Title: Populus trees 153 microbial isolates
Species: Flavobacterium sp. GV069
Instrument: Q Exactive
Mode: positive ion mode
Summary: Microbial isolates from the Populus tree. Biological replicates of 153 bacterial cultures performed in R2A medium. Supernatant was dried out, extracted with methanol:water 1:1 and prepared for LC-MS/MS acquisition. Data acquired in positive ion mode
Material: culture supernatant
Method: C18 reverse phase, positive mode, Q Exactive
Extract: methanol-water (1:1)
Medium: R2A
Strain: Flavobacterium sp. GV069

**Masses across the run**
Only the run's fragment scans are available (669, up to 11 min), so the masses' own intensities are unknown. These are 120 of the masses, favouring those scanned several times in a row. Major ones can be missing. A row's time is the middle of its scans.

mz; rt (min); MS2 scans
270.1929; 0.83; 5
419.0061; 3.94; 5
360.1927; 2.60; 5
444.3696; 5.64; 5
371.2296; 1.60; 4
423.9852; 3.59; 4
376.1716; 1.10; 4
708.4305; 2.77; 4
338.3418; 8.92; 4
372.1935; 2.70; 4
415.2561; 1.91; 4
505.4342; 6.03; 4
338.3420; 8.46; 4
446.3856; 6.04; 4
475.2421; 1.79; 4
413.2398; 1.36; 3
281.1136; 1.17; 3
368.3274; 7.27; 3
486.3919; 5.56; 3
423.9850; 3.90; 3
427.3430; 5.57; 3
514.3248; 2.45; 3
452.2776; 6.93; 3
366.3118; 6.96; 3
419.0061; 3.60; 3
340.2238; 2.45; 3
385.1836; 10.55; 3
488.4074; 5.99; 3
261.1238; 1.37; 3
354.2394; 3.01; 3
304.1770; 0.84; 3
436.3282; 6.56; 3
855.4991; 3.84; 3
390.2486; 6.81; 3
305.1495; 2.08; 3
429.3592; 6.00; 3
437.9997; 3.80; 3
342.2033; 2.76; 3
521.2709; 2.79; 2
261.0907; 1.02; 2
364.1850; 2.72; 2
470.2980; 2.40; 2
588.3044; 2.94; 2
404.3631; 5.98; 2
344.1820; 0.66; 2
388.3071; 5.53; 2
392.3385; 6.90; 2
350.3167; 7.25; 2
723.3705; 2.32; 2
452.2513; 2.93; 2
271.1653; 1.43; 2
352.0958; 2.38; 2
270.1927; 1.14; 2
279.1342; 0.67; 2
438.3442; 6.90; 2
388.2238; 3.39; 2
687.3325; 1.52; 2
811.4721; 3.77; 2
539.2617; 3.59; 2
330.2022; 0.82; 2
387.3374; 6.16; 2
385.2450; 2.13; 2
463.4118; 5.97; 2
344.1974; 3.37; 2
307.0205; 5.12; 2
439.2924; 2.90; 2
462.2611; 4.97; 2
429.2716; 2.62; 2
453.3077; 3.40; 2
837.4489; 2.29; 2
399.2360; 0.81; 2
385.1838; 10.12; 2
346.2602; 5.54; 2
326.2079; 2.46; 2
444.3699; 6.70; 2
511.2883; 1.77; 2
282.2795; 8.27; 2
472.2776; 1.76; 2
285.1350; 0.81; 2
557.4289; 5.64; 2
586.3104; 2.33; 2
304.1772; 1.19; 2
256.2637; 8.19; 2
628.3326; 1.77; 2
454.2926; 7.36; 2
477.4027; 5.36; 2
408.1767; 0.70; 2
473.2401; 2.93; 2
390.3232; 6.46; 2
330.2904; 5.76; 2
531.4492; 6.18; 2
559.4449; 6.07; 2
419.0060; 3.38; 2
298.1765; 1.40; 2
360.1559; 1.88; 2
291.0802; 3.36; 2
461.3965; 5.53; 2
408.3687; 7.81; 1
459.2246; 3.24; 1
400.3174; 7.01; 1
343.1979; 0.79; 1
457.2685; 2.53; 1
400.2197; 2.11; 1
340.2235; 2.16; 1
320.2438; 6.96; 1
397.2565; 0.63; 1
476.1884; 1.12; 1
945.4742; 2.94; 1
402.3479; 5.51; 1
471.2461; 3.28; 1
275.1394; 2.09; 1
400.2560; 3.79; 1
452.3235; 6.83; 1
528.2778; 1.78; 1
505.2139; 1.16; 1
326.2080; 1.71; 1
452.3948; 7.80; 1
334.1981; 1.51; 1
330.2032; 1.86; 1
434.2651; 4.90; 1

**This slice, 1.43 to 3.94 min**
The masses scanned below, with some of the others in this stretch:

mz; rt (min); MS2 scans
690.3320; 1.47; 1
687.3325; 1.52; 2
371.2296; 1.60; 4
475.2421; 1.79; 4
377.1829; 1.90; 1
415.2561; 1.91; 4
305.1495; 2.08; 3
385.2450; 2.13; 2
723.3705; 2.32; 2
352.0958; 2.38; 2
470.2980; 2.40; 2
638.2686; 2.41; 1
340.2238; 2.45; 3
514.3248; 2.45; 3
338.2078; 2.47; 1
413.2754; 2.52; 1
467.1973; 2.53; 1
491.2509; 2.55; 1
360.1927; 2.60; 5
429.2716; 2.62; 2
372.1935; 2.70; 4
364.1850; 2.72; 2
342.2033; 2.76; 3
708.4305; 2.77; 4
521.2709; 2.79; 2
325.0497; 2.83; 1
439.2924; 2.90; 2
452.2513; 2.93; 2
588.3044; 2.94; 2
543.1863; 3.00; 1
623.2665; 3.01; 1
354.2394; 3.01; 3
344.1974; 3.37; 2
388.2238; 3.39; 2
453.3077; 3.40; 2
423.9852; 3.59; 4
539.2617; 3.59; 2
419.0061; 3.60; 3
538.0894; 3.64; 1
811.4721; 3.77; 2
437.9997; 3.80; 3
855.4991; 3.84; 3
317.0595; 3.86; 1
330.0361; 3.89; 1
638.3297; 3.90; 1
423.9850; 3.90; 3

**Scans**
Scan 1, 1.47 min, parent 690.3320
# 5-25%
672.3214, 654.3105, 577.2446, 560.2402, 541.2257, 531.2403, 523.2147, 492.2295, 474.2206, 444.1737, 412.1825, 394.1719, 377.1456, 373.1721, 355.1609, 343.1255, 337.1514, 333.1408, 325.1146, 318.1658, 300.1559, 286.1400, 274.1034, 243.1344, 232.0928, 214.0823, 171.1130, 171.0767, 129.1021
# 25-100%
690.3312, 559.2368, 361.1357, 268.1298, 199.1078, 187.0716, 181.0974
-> Tentative composition C28H48N7O13+.
Peaks: 129.1021 = C6H13N2O+; 171.0767 = C7H11N2O3+; 171.1130 = C8H15N2O2+; 181.0974 = C9H13N2O2+; 187.0716 = C7H11N2O4+; 199.1078 = C9H15N2O3+; 214.0823 = C8H12N3O4+; 232.0928 = C8H14N3O5+; 243.1344 = C11H19N2O4+; 274.1034 = C10H16N3O6+; 286.1400 = C12H20N3O5+; 318.1658 = C13H24N3O6+; 325.1146 = C13H17N4O6+; 333.1408 = C12H21N4O7+; 337.1514 = C15H21N4O5+; 343.1255 = C13H19N4O7+; 444.1737 = C17H26N5O9+; 474.2206 = C19H32N5O9+; 492.2295 = C19H34N5O10+; 523.2147 = C21H35N2O13+; 531.2403 = C21H35N6O10+; 541.2257 = C22H33N6O10+; 577.2446 = C22H37N6O12+; 654.3105 = C28H44N7O11+ (2 H2O lost); 672.3214 = C28H46N7O12+ (H2O lost); 690.3312 = precursor

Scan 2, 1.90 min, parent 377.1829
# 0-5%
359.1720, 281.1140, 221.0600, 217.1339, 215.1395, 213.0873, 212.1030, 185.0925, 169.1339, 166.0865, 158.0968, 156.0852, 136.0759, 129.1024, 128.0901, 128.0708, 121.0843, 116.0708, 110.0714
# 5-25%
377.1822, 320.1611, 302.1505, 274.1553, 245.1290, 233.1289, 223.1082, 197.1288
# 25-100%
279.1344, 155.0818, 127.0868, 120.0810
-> C18H25N4O5+; most likely C18H24N4O5 as [M+H]+. No structure assigned.
Chance of each structure for C18H24N4O5 [M+H]+: NCC(=O)N1CCCC1C(=O)NC(Cc1ccccc1)C(=O)NCC(=O)O (in silico): 0.20; not listed: 0.80
Peaks: 120.0810 = C8H10N+; 127.0868 = C6H11N2O+; 155.0818 = C7H11N2O2+; 169.1339 = C9H17N2O+; 197.1288 = C10H17N2O2+; 217.1339 = C13H17N2O+; 223.1082 = C11H15N2O3+; 233.1289 = C13H17N2O2+; 245.1290 = C14H17N2O2+; 274.1553 = C15H20N3O2+; 279.1344 = C14H19N2O4+ (C4H6N2O lost); 302.1505 = C16H20N3O3+ (C2H5NO2 lost); 320.1611 = C16H22N3O4+ (C2H3NO lost); 359.1720 = C18H23N4O4+ (H2O lost); 377.1822 = precursor

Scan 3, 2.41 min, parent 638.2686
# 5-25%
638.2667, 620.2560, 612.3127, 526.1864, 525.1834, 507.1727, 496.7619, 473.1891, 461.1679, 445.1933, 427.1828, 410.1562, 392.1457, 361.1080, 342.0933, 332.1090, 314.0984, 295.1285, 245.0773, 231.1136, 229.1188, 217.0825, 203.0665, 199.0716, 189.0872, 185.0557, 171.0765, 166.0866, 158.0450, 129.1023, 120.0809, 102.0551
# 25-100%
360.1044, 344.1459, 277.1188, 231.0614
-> C28H40N5O12+; most likely C28H39N5O12 as [M+H]+. No structure assigned. Likely class: Carboxylic acids and derivatives.
Peaks: 102.0551 = C4H8NO2+; 120.0809 = C8H10N+; 129.1023 = C6H13N2O+; 158.0450 = C6H8NO4+; 166.0866 = C9H12NO2+; 171.0765 = C7H11N2O3+; 185.0557 = C7H9N2O4+; 189.0872 = C7H13N2O4+; 199.0716 = C8H11N2O4+; 203.0665 = C7H11N2O5+; 217.0825 = C8H13N2O5+; 229.1188 = C10H17N2O4+; 231.0614 = C8H11N2O6+; 231.1136 = C13H15N2O2+; 245.0773 = C9H13N2O6+; 277.1188 = C14H17N2O4+; 295.1285 = C14H19N2O5+; 314.0984 = C12H16N3O7+; 332.1090 = C12H18N3O8+; 342.0933 = C13H16N3O8+; 344.1459 = C14H22N3O7+; 360.1044 = C13H18N3O9+; 392.1457 = C18H22N3O7+; 410.1562 = C18H24N3O8+; 445.1933 = C18H29N4O9+; 461.1679 = C21H25N4O8+; 473.1891 = C19H29N4O10+; 507.1727 = C22H27N4O10+; 525.1834 = C22H29N4O11+; 620.2560 = C28H38N5O11+ (H2O lost); 638.2667 = precursor

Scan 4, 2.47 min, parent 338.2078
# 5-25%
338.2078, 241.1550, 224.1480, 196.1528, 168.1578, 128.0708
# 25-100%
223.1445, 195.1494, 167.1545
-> C17H28N3O4+; most likely C17H27N3O4 as [M+H]+. No structure assigned. Likely class: Carboxylic acids and derivatives.
Peaks: 128.0708 = C6H10NO2+; 167.1545 = C10H19N2+; 195.1494 = C11H19N2O+; 223.1445 = C12H19N2O2+; 241.1550 = C12H21N2O3+ (C5H7NO lost); 338.2078 = precursor

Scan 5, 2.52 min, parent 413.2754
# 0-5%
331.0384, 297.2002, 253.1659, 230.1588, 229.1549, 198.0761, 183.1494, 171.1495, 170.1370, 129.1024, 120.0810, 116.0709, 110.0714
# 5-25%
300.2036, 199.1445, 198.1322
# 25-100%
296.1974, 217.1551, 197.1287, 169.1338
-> C20H37N4O5+; most likely C20H36N4O5 as [M+H]+. No structure assigned. Likely class: Polypeptides.
Chance of each structure for C20H36N4O5 [M+H]+: CC(C)C(NC(=O)C(NC(=O)C(NC(=O)C1CCCN1)C(C)C)C(C)C)C(=O)O (in silico): 0.19; not listed: 0.81
Peaks: 129.1024 = C6H13N2O+; 169.1338 = C9H17N2O+; 171.1495 = C9H19N2O+; 197.1287 = C10H17N2O2+; 198.0761 = C9H12NO4+; 199.1445 = C10H19N2O2+; 217.1551 = C10H21N2O3+; 296.1974 = C15H26N3O3+

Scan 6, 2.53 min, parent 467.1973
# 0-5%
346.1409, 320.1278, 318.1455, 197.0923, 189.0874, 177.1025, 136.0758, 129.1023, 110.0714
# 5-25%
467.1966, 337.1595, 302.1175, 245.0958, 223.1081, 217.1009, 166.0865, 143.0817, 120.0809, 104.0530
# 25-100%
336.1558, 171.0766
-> C21H31N4O6S+; most likely C21H30N4O6S as [M+H]+. No structure assigned. Likely class: Carboxylic acids and derivatives.
Chance of each structure for C21H30N4O6S [M+H]+: CSCCC(N)C(=O)N1CC(O)CC1C(=O)NCC(=O)NC(Cc1ccccc1)C(=O)O (in silico): 0.17; not listed: 0.83
Peaks: 104.0530 = C4H10NS+; 120.0809 = C8H10N+; 143.0817 = C6H11N2O2+; 166.0865 = C9H12NO2+; 171.0766 = C7H11N2O3+; 197.0923 = C9H13N2O3+; 223.1081 = C11H15N2O3+; 336.1558 = C16H22N3O5+; 467.1966 = precursor

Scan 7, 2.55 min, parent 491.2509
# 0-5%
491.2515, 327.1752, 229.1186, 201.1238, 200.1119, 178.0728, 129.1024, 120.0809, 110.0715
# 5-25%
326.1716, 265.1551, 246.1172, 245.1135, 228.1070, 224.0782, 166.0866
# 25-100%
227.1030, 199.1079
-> C24H35N4O7+; most likely C24H34N4O7 as [M+H]+. No structure assigned. Likely class: Polypeptides.
Chance of each structure for C24H34N4O7 [M+H]+: CC(C)C(NC(=O)C(CCC(=O)O)NC(=O)C1CCCN1)C(=O)NC(Cc1ccccc1)C(=O)O (in silico): 0.15; not listed: 0.85
Peaks: 120.0809 = C8H10N+; 129.1024 = C6H13N2O+; 166.0866 = C9H12NO2+; 199.1079 = C9H15N2O3+; 227.1030 = C10H15N2O4+; 229.1186 = C10H17N2O4+; 245.1135 = C10H17N2O5+; 265.1551 = C14H21N2O3+; 326.1716 = C15H24N3O5+; 491.2515 = precursor

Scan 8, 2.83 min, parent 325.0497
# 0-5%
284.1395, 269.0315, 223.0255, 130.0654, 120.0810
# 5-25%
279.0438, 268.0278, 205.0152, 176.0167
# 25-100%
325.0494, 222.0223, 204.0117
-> C13H13N2O6S+; most likely C13H12N2O6S as [M+H]+. No structure assigned. Likely class: Carboxylic acids and derivatives.
Peaks: 176.0167 = C9H6NOS+; 204.0117 = C10H6NO2S+; 222.0223 = C10H8NO3S+; 268.0278 = C11H10NO5S+ (C2H3NO lost); 279.0438 = C12H11N2O4S+ (CH2O2 lost); 325.0494 = precursor

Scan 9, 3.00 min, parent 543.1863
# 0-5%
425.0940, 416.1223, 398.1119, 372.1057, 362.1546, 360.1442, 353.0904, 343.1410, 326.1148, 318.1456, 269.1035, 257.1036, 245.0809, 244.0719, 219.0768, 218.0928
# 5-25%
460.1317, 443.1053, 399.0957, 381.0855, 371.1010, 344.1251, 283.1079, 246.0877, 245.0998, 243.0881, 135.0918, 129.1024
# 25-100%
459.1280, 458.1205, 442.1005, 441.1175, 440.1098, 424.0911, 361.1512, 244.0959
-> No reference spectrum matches. No confident formula. Small ions: 135.0918 C8H11N2+, 129.1024 C6H13N2O+.

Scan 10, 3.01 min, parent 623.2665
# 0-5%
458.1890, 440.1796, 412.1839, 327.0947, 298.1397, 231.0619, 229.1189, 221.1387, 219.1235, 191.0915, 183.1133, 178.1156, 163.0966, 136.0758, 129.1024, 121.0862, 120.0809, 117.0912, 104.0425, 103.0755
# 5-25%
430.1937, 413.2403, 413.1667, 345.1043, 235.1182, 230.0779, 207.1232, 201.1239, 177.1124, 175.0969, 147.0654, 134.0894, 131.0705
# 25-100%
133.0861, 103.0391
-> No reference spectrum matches. Formula candidates: C26H43N2O15+, score 0.31. Small ions: 147.0654 C6H11O4+, 133.0861 C6H13O3+, 131.0705 C6H11O3+, 103.0391 C4H7O3+. Commonly read as 133.0861 (polyethylene glycol unit), though other structures fit.

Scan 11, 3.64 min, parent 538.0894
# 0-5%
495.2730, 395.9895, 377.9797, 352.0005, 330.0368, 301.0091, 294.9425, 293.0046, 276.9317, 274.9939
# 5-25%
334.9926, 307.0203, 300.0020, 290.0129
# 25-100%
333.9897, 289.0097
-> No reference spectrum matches. Formula candidates: C20H25KN3O10S+, score 0.32.

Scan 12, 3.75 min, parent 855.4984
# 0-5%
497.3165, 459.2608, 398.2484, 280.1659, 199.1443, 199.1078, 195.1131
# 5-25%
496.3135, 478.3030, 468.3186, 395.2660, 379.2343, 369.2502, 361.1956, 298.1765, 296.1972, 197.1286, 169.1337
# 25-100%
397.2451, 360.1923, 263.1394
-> Tentatively CC(C)C(NC(=O)C(NC(=O)C1CCCN1C(=O)C(N)C(C)O)C(C)C)C(=O)NC(C(=O)N1CCCC1C(=O)N1CCCC1C(=O)NC(Cc1ccccc1)C(=O)O)C(C)C or a related isomer (C43H66N8O10, [M+H]+). Likely class: Polypeptides.
Peaks: 169.1337 = C9H17N2O+; 197.1286 = C10H17N2O2+; 263.1394 = C14H19N2O3+; 280.1659 = C14H22N3O3+; 296.1972 = C15H26N3O3+; 298.1765 = C14H24N3O4+

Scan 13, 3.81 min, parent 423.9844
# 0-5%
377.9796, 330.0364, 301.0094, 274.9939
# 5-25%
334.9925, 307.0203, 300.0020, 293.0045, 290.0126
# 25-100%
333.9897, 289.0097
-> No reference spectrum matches. Formula candidates: C17H15BrNO5S+, score 0.35.

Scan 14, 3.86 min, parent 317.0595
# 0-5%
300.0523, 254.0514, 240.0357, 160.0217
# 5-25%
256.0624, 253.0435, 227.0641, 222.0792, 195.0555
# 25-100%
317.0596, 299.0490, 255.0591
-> C15H13N2O4S+; most likely C15H12N2O4S as [M+H]+. No structure assigned.
Peaks: 195.0555 = C12H7N2O+; 222.0792 = C14H10N2O+•; 227.0641 = C13H11N2S+ (C2H2O4 lost); 253.0435 = C14H9N2OS+ (CH2O2 + H2O lost); 255.0591 = C14H11N2OS+ (CH2O3 lost); 299.0490 = C15H11N2O3S+ (H2O lost); 317.0596 = precursor

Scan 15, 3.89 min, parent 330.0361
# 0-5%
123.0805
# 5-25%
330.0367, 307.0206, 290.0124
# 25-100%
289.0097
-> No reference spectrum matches. Formula candidates: C9H13N3NaO7S+, score 0.16.

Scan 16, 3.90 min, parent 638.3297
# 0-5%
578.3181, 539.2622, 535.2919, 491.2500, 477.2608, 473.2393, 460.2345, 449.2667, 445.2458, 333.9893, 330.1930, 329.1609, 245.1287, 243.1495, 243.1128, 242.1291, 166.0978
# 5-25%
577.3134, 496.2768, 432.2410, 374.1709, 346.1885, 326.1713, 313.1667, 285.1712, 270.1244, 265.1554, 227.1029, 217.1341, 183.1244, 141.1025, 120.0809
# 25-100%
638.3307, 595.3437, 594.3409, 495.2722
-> Tentative composition C32H44N7O7+.
Peaks: 120.0809 = C8H10N+; 141.1025 = C7H13N2O+; 183.1244 = C8H15N4O+; 217.1341 = C13H17N2O+; 227.1029 = C10H15N2O4+; 243.1495 = C15H19N2O+; 265.1554 = C14H21N2O3+; 270.1244 = C15H16N3O2+; 285.1712 = C16H21N4O+; 313.1667 = C17H21N4O2+; 326.1713 = C15H24N3O5+; 346.1885 = C17H24N5O3+; 374.1709 = C19H24N3O5+; 495.2722 = C26H35N6O4+; 577.3134 = C31H41N6O5+ (CH3NO2 lost); 594.3409 = C31H44N7O5+ (CO2 lost); 638.3307 = precursor

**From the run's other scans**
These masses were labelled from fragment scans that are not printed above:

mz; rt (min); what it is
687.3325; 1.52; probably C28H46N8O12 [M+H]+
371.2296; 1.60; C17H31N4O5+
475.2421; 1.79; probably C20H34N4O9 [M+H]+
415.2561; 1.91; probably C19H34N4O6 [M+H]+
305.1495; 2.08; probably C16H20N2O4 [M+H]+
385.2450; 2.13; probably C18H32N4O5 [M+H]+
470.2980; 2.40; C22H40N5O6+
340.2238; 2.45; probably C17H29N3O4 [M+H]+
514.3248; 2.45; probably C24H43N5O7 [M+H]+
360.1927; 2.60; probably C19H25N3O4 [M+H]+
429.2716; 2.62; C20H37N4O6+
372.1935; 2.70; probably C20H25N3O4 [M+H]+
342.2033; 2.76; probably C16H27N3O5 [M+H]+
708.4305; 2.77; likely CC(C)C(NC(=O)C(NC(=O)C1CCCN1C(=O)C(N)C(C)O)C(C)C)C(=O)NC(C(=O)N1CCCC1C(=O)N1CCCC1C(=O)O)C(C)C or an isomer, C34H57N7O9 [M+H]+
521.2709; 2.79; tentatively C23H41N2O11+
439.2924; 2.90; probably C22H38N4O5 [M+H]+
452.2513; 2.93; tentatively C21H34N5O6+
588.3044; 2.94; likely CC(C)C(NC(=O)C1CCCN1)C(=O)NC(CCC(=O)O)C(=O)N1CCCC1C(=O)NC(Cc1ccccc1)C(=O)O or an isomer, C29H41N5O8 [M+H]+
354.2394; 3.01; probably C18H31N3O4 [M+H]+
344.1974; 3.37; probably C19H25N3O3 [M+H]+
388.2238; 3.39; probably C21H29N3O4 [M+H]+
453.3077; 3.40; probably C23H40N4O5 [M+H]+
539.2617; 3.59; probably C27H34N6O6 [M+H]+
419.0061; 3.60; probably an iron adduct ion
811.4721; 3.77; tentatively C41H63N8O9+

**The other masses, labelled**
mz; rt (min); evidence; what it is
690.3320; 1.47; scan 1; tentatively C28H48N7O13+
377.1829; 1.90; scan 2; probably C18H24N4O5 [M+H]+
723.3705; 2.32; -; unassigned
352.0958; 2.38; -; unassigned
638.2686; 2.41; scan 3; probably C28H39N5O12 [M+H]+
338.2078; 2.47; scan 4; probably C17H27N3O4 [M+H]+
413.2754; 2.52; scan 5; probably C20H36N4O5 [M+H]+
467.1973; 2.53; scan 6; probably C21H30N4O6S [M+H]+
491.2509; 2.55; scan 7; probably C24H34N4O7 [M+H]+
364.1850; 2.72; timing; probably [M+Na]+ of the molecule that gives 342.2033 (C16H27N3O5)
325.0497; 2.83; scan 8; probably C13H12N2O6S [M+H]+
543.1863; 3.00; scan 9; unassigned
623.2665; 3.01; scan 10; unassigned
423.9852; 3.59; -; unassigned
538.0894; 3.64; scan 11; unassigned
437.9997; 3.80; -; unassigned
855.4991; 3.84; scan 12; tentatively CC(C)C(NC(=O)C(NC(=O)C1CCCN1C(=O)C(N)C(C)O)C(C)C)C(=O)NC(C(=O)N1CCCC1C(=O)N1CCCC1C(=O)NC(Cc1ccccc1)C(=O)O)C(C)C or an isomer, C43H66N8O10 [M+H]+
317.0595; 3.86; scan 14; probably C15H12N2O4S [M+H]+
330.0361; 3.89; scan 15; unassigned
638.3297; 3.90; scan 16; tentatively C32H44N7O7+
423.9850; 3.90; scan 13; unassigned

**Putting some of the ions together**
- At 2.76 min, 2 masses probably come from one molecule, C16H27N3O5: 342.2033 [M+H]+ and 364.1850 [M+Na]+.